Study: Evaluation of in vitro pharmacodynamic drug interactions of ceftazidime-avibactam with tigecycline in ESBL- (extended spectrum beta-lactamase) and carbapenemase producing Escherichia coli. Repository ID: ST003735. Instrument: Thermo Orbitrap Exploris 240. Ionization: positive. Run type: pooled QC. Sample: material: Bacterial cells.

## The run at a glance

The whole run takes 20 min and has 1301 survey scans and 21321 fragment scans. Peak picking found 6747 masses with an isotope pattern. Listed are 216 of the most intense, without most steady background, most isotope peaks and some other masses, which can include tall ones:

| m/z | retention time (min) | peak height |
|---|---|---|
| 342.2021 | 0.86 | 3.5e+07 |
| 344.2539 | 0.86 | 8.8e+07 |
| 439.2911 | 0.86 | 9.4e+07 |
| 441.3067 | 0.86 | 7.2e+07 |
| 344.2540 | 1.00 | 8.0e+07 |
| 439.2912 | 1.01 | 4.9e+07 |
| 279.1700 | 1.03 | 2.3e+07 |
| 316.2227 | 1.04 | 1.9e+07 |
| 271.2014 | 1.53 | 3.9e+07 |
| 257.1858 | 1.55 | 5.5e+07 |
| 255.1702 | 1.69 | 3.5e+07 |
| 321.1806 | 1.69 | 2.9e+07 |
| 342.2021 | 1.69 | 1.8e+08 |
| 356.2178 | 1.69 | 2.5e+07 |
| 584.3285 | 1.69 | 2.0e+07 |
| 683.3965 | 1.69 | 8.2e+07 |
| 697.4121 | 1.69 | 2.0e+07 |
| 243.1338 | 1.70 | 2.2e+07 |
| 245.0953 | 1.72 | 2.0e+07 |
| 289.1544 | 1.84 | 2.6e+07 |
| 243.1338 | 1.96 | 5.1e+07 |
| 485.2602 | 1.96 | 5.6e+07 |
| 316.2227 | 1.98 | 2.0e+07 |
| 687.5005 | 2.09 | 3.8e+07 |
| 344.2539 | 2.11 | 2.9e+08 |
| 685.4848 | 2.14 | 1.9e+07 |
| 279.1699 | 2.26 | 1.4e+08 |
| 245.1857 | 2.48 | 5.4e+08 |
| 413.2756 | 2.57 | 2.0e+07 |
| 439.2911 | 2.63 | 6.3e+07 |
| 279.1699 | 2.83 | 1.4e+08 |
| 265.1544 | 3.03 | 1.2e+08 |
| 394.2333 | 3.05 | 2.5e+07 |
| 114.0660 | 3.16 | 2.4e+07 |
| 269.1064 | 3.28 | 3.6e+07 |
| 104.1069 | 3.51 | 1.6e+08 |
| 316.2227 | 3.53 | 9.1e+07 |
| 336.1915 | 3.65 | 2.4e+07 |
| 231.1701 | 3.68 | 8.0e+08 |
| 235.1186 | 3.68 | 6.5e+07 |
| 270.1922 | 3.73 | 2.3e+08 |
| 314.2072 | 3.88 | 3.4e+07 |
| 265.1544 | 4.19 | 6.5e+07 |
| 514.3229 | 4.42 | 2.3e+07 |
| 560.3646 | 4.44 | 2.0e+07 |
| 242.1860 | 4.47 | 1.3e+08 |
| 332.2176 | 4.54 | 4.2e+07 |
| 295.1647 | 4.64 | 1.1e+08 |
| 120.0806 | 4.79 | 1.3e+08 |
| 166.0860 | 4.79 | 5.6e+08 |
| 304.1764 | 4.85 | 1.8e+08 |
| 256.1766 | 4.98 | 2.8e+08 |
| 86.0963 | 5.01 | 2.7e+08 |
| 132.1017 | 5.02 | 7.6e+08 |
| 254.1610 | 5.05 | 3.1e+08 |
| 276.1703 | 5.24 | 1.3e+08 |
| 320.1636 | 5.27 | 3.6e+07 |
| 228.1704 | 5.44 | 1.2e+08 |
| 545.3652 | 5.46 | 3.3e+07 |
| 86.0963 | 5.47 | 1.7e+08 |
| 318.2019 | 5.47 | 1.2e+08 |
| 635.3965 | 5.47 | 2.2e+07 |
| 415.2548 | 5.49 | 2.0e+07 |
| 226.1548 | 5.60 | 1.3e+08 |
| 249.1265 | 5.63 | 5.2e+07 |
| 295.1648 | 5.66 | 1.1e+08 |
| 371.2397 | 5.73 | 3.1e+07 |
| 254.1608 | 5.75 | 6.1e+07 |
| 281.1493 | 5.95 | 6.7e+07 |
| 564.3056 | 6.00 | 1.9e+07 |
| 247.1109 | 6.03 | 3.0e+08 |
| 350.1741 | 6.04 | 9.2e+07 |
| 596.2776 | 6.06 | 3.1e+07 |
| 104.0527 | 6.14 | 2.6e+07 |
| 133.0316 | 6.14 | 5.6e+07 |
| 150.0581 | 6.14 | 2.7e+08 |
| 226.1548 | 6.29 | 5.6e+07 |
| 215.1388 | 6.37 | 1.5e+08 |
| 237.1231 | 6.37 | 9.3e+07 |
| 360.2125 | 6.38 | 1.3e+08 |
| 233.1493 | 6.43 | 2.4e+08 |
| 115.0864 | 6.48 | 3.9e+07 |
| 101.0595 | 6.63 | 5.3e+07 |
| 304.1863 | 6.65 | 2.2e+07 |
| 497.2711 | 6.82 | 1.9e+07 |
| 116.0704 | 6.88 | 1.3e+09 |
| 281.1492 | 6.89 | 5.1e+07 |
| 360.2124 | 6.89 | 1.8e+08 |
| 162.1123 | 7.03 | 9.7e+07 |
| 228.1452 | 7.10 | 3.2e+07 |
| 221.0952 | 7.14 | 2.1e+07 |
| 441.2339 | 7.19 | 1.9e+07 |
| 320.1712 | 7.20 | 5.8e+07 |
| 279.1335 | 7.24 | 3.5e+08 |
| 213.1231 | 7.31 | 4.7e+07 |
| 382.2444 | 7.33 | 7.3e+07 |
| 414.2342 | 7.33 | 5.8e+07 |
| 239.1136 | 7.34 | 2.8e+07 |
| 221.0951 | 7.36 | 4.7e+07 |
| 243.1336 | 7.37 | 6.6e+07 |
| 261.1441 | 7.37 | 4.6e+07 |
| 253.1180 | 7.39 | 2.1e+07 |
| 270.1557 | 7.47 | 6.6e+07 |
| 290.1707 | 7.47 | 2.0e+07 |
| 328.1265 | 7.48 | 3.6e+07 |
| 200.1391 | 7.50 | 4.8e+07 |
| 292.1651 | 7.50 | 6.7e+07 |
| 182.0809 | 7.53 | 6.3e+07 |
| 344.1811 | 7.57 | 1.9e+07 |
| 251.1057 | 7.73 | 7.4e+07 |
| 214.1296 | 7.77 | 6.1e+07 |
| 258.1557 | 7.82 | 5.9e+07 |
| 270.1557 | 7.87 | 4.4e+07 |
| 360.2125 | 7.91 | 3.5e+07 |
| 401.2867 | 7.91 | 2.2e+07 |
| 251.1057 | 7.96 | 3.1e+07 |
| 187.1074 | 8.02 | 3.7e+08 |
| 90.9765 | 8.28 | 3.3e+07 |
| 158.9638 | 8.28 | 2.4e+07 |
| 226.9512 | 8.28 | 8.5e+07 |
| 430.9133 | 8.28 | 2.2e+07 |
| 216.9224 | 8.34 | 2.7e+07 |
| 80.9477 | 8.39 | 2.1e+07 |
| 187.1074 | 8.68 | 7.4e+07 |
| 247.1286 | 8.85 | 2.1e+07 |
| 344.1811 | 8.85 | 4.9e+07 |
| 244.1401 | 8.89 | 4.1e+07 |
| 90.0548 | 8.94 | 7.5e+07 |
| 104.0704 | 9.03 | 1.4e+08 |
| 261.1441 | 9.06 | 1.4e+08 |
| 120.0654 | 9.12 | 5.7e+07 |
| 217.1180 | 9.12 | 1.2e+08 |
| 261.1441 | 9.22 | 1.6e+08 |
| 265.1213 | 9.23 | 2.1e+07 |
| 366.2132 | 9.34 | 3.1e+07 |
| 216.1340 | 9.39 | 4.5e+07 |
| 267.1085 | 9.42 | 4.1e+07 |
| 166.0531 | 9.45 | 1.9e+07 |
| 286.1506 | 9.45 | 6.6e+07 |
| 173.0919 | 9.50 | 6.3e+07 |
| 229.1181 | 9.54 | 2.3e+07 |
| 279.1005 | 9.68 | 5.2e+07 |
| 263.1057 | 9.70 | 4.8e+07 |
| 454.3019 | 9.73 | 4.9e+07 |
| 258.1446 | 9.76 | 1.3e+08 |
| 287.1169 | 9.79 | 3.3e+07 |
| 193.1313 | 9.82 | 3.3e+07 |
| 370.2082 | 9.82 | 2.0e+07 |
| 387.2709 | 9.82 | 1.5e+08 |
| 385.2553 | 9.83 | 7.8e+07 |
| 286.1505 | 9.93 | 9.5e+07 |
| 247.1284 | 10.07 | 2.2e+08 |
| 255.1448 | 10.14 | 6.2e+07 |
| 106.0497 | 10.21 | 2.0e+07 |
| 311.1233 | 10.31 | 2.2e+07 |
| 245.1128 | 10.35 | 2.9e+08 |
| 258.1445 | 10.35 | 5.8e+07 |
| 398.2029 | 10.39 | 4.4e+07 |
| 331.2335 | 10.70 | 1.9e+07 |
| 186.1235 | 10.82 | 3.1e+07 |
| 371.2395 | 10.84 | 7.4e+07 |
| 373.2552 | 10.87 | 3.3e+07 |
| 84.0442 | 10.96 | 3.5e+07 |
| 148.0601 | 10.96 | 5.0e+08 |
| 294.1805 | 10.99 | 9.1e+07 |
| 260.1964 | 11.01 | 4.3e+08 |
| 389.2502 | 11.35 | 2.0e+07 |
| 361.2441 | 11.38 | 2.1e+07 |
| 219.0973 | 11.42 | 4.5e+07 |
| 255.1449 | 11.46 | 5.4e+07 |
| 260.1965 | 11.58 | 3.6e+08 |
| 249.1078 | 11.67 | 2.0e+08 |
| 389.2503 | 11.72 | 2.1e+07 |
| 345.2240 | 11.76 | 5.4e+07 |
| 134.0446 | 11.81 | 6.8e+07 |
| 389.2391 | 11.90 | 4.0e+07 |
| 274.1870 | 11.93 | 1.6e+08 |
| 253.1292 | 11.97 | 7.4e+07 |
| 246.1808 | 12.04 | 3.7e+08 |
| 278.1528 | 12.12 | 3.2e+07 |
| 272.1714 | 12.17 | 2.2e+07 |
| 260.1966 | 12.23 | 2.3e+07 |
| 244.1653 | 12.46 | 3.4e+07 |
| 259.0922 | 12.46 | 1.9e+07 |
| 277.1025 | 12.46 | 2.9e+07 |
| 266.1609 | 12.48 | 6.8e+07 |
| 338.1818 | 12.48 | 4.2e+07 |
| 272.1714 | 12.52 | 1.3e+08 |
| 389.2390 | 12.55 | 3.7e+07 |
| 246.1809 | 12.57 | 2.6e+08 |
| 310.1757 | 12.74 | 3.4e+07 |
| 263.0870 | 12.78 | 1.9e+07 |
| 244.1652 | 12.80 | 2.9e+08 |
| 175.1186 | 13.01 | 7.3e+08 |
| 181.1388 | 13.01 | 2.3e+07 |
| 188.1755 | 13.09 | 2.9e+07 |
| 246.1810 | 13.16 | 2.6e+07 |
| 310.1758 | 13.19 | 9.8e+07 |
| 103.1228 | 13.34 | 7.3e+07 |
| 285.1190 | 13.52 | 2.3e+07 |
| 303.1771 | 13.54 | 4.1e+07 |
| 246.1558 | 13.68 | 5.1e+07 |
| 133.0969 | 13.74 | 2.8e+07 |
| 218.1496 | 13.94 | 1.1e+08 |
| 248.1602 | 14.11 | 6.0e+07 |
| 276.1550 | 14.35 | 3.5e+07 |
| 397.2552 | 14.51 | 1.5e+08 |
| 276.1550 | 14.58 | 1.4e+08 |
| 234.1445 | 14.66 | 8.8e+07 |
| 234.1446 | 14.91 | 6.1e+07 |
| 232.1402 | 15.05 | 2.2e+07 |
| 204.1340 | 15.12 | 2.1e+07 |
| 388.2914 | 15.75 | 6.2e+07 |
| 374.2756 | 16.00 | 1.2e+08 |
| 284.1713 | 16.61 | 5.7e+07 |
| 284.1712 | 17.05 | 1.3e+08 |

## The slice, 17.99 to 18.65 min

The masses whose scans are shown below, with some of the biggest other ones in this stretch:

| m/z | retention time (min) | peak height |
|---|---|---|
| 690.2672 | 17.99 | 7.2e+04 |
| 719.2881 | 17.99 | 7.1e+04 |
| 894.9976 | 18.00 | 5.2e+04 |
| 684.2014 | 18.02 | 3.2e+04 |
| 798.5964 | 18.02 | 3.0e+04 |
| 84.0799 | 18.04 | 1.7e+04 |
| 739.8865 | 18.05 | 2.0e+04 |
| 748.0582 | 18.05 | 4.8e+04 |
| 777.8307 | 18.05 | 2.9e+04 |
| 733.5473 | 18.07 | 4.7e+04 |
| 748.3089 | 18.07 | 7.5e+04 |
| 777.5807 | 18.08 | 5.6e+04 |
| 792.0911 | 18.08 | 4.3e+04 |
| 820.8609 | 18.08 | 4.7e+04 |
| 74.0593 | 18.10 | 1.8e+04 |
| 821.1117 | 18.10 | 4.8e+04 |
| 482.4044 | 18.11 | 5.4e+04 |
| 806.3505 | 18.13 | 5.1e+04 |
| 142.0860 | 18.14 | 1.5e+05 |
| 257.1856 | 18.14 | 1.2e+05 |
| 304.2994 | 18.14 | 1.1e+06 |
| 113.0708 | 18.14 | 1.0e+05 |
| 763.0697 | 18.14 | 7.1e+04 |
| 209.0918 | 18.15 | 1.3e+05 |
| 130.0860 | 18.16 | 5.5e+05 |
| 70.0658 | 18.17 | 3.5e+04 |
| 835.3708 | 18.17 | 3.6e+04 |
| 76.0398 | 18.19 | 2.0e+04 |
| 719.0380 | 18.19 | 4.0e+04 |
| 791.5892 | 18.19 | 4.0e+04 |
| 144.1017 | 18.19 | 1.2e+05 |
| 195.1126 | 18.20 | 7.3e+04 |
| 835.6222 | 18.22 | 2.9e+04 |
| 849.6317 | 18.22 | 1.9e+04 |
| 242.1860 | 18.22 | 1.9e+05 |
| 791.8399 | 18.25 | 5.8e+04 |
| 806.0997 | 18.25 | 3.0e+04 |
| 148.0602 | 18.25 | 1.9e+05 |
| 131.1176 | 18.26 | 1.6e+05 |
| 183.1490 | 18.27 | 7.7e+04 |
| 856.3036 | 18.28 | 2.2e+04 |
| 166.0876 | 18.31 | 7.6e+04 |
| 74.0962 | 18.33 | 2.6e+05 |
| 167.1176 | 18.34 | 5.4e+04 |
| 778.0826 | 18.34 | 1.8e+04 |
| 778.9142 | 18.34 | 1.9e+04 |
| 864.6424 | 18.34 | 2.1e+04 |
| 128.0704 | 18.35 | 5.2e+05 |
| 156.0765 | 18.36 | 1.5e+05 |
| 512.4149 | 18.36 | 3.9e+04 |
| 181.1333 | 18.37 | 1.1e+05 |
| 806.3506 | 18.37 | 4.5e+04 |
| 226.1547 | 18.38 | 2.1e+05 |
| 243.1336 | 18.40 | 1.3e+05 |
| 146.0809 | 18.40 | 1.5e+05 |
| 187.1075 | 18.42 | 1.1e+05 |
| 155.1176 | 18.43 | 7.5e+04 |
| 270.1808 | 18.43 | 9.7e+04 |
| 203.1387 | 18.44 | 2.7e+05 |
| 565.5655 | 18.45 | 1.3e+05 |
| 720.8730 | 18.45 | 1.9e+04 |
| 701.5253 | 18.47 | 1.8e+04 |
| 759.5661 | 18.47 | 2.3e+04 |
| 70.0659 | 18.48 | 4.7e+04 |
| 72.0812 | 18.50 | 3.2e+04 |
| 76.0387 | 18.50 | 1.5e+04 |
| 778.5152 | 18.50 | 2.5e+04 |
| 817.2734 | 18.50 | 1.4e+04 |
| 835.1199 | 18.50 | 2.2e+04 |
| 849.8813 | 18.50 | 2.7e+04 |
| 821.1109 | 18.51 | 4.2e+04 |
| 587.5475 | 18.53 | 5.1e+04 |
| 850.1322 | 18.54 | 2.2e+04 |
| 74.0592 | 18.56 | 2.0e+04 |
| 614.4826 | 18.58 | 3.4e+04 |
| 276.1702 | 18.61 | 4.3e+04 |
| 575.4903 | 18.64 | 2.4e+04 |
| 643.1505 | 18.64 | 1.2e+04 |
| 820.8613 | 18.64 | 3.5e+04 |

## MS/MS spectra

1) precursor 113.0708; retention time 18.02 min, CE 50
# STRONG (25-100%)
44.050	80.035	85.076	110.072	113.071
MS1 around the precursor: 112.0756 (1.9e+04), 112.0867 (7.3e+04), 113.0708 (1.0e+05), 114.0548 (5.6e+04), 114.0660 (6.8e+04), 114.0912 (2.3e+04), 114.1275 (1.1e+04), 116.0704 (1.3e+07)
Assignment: Composition C5H9N2O+; not identified further. Estimated probability 0.95.
Assigned peaks:
44.050 = C2H6N+ (C3H3NO lost)
85.076 = C4H9N2+ (CO lost)
113.071 = precursor

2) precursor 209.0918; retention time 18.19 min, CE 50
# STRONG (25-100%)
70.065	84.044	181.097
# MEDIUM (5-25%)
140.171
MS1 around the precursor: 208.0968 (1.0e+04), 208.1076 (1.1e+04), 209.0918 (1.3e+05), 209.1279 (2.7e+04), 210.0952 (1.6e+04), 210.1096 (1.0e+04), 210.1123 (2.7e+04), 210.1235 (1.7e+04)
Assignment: Composition C10H13N2O3+; not identified further. Estimated probability 0.99. Class: Carboxylic acids and derivatives.
Assigned peaks:
70.065 = C4H8N+
84.044 = C4H6NO+
181.097 = C9H13N2O2+ (CO lost)
Chance of each structure for C10H14N2O4 [M+H-H2O]+:
0.15 PyroGlu-Pro, O=C1CCC(C(=O)N2CCCC2C(=O)O)N1
0.85 something else

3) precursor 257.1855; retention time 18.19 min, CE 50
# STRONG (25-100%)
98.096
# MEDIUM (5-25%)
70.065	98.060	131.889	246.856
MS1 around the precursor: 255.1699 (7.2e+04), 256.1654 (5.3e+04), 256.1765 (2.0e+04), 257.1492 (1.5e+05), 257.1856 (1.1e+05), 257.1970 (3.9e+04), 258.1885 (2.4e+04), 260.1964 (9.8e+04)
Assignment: Composition C13H25N2O3+; not identified further. Estimated probability 0.92.
Assigned peaks:
70.065 = C4H8N+
98.060 = C5H8NO+
98.096 = C6H12N+

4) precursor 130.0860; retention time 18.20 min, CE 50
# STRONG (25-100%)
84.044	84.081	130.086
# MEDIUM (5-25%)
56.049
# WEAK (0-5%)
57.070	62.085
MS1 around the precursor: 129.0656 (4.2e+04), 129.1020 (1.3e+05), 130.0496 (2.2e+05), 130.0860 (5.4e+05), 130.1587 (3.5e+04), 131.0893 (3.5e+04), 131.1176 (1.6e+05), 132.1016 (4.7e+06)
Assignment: Composition C6H12NO2+; not identified further. Estimated probability 1.00. Class: Carboxylic acids and derivatives.
Assigned peaks:
56.049 = C3H6N+ (C3H6O2 lost)
84.044 = C4H6NO+ (C2H6O lost)
84.081 = C5H10N+ (CH2O2 lost)
130.086 = precursor

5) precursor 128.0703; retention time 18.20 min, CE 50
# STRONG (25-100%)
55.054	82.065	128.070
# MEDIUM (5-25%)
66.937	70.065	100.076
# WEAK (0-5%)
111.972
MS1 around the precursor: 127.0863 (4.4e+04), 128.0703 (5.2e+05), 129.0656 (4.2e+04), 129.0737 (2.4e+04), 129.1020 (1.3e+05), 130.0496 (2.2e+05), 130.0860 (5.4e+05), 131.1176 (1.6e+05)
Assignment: Composition C6H10NO2+; not identified further. Estimated probability 1.00.
Assigned peaks:
55.054 = C4H7+ (C2H3NO2 lost)
70.065 = C4H8N+ (C2H2O2 lost)
82.065 = C5H8N+ (CH2O2 lost)
100.076 = C5H10NO+ (CO lost)
128.070 = precursor

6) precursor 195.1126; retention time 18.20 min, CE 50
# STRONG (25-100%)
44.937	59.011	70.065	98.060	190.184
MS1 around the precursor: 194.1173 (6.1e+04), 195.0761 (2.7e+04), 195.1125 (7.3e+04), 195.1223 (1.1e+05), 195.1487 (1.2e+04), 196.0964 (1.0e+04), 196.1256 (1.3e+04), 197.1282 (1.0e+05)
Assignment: Composition C10H15N2O2+; not identified further. Estimated probability 0.98.
Assigned peaks:
70.065 = C4H8N+
98.060 = C5H8NO+ (C5H7NO lost)

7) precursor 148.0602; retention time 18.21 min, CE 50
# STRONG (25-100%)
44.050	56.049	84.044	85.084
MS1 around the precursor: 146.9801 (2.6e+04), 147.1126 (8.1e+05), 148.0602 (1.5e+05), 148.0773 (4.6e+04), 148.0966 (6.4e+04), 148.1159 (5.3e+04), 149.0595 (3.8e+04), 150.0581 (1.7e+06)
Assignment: Ion C5H10NO4+, likely [M+H]+ of C5H9NO4; structure open. Estimated probability 0.91. Class: Carboxylic acids and derivatives.
Assigned peaks:
44.050 = C2H6N+
56.049 = C3H6N+ (C2H4O4 lost)
84.044 = C4H6NO+ (CH2O2 + H2O lost)
Chance of each structure for C5H9NO4 [M+H]+:
0.48 glutamic acid, NC(CCC(=O)O)C(=O)O
0.07 2-Oxo-4-hydroxy-5-aminovalerate, NCC(O)CC(=O)C(=O)O
0.04 4-Hydroxyglutamate semialdehyde, NC(CC(O)C=O)C(=O)O
0.41 something else

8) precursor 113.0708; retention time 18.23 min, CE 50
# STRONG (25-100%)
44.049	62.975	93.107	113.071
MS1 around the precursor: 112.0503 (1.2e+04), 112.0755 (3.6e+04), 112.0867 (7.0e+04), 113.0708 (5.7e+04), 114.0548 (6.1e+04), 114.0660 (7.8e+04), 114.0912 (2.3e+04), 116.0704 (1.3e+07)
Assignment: Composition C5H9N2O+; not identified further. Estimated probability 0.92.
Assigned peaks:
44.049 = C2H6N+ (C3H3NO lost)
113.071 = precursor

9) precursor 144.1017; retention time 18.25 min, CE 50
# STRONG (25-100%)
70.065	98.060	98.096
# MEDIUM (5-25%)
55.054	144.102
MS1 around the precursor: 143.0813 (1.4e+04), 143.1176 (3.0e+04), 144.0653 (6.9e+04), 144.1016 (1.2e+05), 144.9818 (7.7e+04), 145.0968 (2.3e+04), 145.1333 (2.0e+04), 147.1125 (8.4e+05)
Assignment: Composition C7H14NO2+; not identified further. Estimated probability 1.00. Class: Carboxylic acids and derivatives.
Assigned peaks:
55.054 = C4H7+ (C3H7NO2 lost)
70.065 = C4H8N+ (C3H6O2 lost)
98.060 = C5H8NO+ (C2H6O lost)
98.096 = C6H12N+ (CH2O2 lost)
144.102 = precursor

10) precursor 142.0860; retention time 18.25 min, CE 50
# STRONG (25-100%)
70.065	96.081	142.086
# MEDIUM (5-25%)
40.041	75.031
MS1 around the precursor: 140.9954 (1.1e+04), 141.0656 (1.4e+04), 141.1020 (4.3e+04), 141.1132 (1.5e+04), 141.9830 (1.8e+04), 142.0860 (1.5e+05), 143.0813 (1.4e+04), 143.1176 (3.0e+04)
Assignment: Composition C7H12NO2+; not identified further. Estimated probability 0.99.
Assigned peaks:
70.065 = C4H8N+ (C3H4O2 lost)
96.081 = C6H10N+ (CH2O2 lost)
142.086 = precursor

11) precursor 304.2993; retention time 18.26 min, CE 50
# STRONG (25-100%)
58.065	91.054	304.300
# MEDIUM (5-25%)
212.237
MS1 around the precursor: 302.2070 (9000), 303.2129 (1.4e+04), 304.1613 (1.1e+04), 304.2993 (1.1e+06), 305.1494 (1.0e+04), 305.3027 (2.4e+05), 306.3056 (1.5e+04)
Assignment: [M]+ of C21H38N: Benzododecinium, CCCCCCCCCCCC[N+](C)(C)Cc1ccccc1, or an isomer much like it. Estimated probability 0.97. Class: Benzene and substituted derivatives.
Assigned peaks:
58.065 = C3H8N+
91.054 = C7H7+
212.237 = C14H30N+ (C7H8 lost)
304.300 = precursor

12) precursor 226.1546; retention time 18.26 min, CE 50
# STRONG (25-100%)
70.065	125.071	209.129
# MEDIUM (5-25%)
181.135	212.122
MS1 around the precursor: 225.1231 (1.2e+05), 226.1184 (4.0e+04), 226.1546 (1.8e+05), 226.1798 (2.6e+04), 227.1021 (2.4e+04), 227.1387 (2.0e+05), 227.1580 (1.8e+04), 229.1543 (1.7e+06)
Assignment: Ion C11H20N3O2+, likely [M+H]+ of C11H19N3O2; structure open. Estimated probability 0.85. Class: Carboxylic acids and derivatives.
Assigned peaks:
70.065 = C4H8N+
125.071 = C6H9N2O+
209.129 = C11H17N2O2+ (NH3 lost)

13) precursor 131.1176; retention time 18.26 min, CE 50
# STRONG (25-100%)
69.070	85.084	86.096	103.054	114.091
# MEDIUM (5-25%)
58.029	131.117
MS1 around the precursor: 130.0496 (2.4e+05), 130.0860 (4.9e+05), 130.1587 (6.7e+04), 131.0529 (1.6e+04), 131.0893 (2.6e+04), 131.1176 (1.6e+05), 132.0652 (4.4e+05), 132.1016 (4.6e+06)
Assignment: Ion C6H15N2O+, likely [M+H]+ of C6H14N2O; structure open. Estimated probability 0.95. Class: Carboxylic acids and derivatives.
Assigned peaks:
58.029 = C2H4NO+ (C4H11N lost)
69.070 = C5H9+ (CH6N2O lost)
86.096 = C5H12N+ (CH3NO lost)
114.091 = C6H12NO+ (NH3 lost)
131.117 = precursor
Chance of each structure for C6H14N2O [M+H]+:
0.45 N-(5-aminopentyl)formamide, NCCCCCNC=O
0.55 something else

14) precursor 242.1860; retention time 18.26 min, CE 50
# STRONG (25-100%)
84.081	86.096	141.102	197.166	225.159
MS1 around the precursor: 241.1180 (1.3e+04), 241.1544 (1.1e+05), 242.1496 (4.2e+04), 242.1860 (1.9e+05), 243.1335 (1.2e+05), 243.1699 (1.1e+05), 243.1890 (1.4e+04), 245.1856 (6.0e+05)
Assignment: Ion C12H24N3O2+, likely [M+H]+ of C12H23N3O2; structure open. Estimated probability 0.86.
Assigned peaks:
84.081 = C5H10N+
86.096 = C5H12N+
141.102 = C7H13N2O+
197.166 = C11H21N2O+ (CH3NO lost)
225.159 = C12H21N2O2+ (NH3 lost)

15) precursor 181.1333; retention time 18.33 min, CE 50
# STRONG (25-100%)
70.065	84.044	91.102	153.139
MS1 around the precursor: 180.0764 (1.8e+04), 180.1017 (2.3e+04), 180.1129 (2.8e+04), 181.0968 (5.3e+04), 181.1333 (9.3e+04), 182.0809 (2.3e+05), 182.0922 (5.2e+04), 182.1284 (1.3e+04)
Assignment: Composition C10H17N2O+; not identified further. Estimated probability 1.00.
Assigned peaks:
70.065 = C4H8N+
84.044 = C4H6NO+ (C6H11N lost)
153.139 = C9H17N2+ (CO lost)

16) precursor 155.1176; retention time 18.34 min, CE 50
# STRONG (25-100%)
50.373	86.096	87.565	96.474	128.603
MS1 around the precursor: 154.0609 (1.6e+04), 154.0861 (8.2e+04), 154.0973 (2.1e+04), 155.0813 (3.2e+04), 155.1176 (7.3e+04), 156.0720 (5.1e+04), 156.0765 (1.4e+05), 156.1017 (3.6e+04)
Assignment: Composition C8H15N2O+; not identified further. A better scan would help confirm this. Some main peaks are unassigned, so the spectrum may be mixed.

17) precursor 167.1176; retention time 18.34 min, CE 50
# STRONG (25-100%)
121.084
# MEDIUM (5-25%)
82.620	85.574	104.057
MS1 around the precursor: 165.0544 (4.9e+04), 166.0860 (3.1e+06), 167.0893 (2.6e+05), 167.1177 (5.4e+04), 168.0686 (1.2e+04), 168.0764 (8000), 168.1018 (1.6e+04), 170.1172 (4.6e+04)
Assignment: Tentative composition C9H15N2O+. Possibly formed in the source. Some main peaks are unassigned, so the spectrum may be mixed. The spectrum may be mixed.

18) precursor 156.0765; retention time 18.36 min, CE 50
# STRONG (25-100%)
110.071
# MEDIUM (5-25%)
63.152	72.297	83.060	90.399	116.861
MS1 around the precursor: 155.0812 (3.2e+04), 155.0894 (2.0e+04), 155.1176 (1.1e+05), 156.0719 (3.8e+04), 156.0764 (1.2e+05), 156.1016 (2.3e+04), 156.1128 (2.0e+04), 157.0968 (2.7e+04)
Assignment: Ion C6H10N3O2+, likely [M+H]+ of C6H9N3O2; structure open. Estimated probability 0.83.
Assigned peaks:
83.060 = C4H7N2+ (C2H3NO2 lost)
110.071 = C5H8N3+ (CH2O2 lost)
Chance of each structure for C6H9N3O2 [M+H]+:
0.34 histidine, NC(Cc1c[nH]cn1)C(=O)O
0.66 something else

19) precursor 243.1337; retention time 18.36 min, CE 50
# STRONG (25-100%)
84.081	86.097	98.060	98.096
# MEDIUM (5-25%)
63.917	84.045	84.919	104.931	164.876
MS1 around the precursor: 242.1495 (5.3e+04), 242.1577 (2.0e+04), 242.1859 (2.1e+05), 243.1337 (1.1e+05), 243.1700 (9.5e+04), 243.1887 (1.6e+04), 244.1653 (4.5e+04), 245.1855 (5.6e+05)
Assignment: Tentative composition C11H19N2O4+. Estimated probability 0.88. The spectrum may be mixed.
Assigned peaks:
84.045 = C4H6NO+
84.081 = C5H10N+
86.097 = C5H12N+
98.060 = C5H8NO+
98.096 = C6H12N+

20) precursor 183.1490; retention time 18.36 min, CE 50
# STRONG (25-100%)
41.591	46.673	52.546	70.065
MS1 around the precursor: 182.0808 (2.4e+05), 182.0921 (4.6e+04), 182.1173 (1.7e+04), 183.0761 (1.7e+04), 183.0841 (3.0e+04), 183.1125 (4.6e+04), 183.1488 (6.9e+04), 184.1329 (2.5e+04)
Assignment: Composition C10H19N2O+; not identified further. A better scan would help confirm this. Some main peaks are unassigned, so the spectrum may be mixed. The spectrum may be mixed.

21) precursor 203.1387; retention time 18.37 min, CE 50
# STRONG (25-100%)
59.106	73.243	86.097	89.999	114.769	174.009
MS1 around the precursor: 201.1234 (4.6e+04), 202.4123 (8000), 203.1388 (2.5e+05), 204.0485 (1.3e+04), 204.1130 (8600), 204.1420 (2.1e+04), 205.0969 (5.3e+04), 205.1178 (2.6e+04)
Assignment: Composition C9H19N2O3+; not identified further.

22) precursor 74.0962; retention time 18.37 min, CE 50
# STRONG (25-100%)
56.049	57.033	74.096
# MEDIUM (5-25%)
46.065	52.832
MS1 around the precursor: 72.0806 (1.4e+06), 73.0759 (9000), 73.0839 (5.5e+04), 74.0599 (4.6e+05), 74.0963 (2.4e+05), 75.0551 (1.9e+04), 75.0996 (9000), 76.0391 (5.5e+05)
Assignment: Tentative composition C4H12N+. The spectrum may be mixed.

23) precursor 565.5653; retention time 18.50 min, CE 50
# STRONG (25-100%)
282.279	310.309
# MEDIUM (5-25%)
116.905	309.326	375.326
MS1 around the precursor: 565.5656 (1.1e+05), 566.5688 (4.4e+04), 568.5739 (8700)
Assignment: Composition C36H73N2O2+; not identified further. Estimated probability 0.93.
Assigned peaks:
282.279 = C18H36NO+
309.326 = C20H41N2+
310.309 = C20H40NO+
Chance of each structure for C36H72N2O2 [M+H]+:
0.37 N-[2-(hexadecanoylamino)ethyl]octadecanamide, CCCCCCCCCCCCCCCCCC(=O)NCCNC(=O)CCCCCCCCCCCCCCC
0.04 N-[4-(hexadecanoylamino)butyl]hexadecanamide, CCCCCCCCCCCCCCCC(=O)NCCCCNC(=O)CCCCCCCCCCCCCCC
0.59 something else

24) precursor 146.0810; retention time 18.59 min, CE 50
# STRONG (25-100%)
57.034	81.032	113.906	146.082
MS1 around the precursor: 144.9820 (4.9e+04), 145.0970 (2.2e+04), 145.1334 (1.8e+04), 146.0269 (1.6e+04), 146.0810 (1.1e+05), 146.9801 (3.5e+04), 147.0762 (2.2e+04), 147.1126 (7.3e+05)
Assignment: Composition C6H12NO3+; not identified further.

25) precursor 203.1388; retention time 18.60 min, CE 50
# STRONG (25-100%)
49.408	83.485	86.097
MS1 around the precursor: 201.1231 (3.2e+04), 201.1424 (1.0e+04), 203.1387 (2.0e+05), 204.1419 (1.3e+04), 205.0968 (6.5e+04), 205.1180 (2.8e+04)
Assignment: Ion C9H19N2O3+, likely [M+H]+ of C9H18N2O3; structure open. Estimated probability 0.92. Class: Carboxylic acids and derivatives. A better scan would help confirm this.
Assigned peaks:
86.097 = C5H12N+
Chance of each structure for C9H18N2O3 [M+H]+:
0.48 Ala-Leu, CC(C)CC(NC(=O)C(C)N)C(=O)O
0.09 Ala-Ile, CCC(C)C(NC(=O)C(C)N)C(=O)O
0.43 something else

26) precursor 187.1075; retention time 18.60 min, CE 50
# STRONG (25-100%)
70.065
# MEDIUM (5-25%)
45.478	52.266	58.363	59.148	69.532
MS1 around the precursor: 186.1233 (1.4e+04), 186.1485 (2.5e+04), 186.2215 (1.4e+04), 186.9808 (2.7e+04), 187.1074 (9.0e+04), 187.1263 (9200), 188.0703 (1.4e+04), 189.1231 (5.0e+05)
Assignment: Ion C8H15N2O3+, likely [M+H]+ of C8H14N2O3; structure open. Estimated probability 0.78. Class: Carboxylic acids and derivatives. A better scan would help confirm this.
Assigned peaks:
70.065 = C4H8N+
Chance of each structure for C8H14N2O3 [M+H]+:
0.31 Alanyl-proline, CC(N)C(=O)N1CCCC1C(=O)O
0.04 Methyl prolylglycinate, COC(=O)CNC(=O)C1CCCN1
0.65 something else

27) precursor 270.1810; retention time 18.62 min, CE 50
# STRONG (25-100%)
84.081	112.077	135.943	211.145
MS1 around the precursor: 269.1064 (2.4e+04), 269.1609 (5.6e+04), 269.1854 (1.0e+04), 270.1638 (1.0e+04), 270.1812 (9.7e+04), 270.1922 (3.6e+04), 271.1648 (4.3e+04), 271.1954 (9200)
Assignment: Composition C13H24N3O3+; not identified further. Estimated probability 0.92. Class: Carboxylic acids and derivatives. A better scan would help confirm this.
Assigned peaks:
84.081 = C5H10N+
211.145 = C11H19N2O2+ (C2H5NO lost)

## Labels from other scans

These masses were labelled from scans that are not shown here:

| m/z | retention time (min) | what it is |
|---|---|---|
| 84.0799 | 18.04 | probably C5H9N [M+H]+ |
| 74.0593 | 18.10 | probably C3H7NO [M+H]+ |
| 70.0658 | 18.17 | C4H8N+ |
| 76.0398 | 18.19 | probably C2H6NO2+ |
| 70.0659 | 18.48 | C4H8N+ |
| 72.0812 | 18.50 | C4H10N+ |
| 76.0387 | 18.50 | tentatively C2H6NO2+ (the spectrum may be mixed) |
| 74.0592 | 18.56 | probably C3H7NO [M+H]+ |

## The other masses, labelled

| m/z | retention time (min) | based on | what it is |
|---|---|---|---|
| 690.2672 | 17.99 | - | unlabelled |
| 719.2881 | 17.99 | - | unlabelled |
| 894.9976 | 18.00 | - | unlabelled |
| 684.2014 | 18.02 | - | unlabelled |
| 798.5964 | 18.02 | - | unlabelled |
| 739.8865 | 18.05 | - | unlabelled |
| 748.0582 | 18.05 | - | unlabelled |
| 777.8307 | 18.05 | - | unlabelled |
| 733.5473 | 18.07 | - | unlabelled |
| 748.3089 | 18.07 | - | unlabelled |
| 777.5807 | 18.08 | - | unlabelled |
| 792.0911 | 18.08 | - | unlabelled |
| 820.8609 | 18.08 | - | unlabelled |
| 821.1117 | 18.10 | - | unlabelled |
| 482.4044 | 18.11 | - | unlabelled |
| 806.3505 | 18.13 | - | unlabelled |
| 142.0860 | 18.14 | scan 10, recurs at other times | C7H12NO2+ (perhaps background, or a peak's tail) |
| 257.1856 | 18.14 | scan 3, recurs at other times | C13H25N2O3+ (perhaps background, or a peak's tail) |
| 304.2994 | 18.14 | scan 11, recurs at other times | Benzododecinium or an isomer, C21H38N [M]+, usually a lab contaminant (perhaps background, or a peak's tail) |
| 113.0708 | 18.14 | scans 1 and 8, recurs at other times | C5H9N2O+ (perhaps background, or a peak's tail) |
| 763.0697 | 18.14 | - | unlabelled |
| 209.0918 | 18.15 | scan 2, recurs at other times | C10H13N2O3+ (perhaps background, or a peak's tail) |
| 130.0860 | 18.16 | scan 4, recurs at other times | C6H12NO2+ (perhaps background, or a peak's tail) |
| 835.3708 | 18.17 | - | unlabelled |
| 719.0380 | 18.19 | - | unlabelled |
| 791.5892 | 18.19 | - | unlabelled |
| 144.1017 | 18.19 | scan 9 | C7H14NO2+ |
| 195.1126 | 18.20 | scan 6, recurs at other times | C10H15N2O2+ (perhaps background, or a peak's tail) |
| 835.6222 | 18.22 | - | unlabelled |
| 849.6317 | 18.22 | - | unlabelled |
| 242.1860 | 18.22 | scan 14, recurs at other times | probably C12H23N3O2 [M+H]+ (perhaps background, or a peak's tail) |
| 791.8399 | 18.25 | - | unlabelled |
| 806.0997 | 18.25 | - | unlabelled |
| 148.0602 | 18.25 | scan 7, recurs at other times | probably C5H9NO4 [M+H]+ (perhaps background, or a peak's tail) |
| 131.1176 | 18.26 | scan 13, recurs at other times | probably C6H14N2O [M+H]+ (perhaps background, or a peak's tail) |
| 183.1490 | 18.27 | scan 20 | probably C10H19N2O+ (the spectrum may be mixed) |
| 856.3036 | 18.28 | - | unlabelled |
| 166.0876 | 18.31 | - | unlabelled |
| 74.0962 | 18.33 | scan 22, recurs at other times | tentatively C4H12N+ (the spectrum may be mixed) (perhaps background, or a peak's tail) |
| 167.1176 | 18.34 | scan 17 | tentatively C9H15N2O+ (the spectrum may be mixed) |
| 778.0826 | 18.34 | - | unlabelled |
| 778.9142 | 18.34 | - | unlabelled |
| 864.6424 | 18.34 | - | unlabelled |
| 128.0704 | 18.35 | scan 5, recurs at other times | C6H10NO2+ (perhaps background, or a peak's tail) |
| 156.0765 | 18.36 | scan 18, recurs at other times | probably C6H9N3O2 [M+H]+ (perhaps background, or a peak's tail) |
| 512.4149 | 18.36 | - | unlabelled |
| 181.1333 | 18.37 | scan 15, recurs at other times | C10H17N2O+ (perhaps background, or a peak's tail) |
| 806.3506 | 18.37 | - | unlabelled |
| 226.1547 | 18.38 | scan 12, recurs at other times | probably C11H19N3O2 [M+H]+ (perhaps background, or a peak's tail) |
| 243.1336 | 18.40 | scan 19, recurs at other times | tentatively C11H19N2O4+ (the spectrum may be mixed) (perhaps background, or a peak's tail) |
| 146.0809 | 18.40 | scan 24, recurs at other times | probably C6H12NO3+ (perhaps background, or a peak's tail) |
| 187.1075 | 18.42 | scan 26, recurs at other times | probably C8H14N2O3 [M+H]+ (perhaps background, or a peak's tail) |
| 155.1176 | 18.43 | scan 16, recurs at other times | probably C8H15N2O+ (the spectrum may be mixed) (perhaps background, or a peak's tail) |
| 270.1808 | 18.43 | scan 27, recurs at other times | probably C13H24N3O3+ (perhaps background, or a peak's tail) |
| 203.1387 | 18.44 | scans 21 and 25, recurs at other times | probably C9H18N2O3 [M+H]+ (perhaps background, or a peak's tail) |
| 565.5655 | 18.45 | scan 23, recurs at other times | C36H73N2O2+ (perhaps background, or a peak's tail) |
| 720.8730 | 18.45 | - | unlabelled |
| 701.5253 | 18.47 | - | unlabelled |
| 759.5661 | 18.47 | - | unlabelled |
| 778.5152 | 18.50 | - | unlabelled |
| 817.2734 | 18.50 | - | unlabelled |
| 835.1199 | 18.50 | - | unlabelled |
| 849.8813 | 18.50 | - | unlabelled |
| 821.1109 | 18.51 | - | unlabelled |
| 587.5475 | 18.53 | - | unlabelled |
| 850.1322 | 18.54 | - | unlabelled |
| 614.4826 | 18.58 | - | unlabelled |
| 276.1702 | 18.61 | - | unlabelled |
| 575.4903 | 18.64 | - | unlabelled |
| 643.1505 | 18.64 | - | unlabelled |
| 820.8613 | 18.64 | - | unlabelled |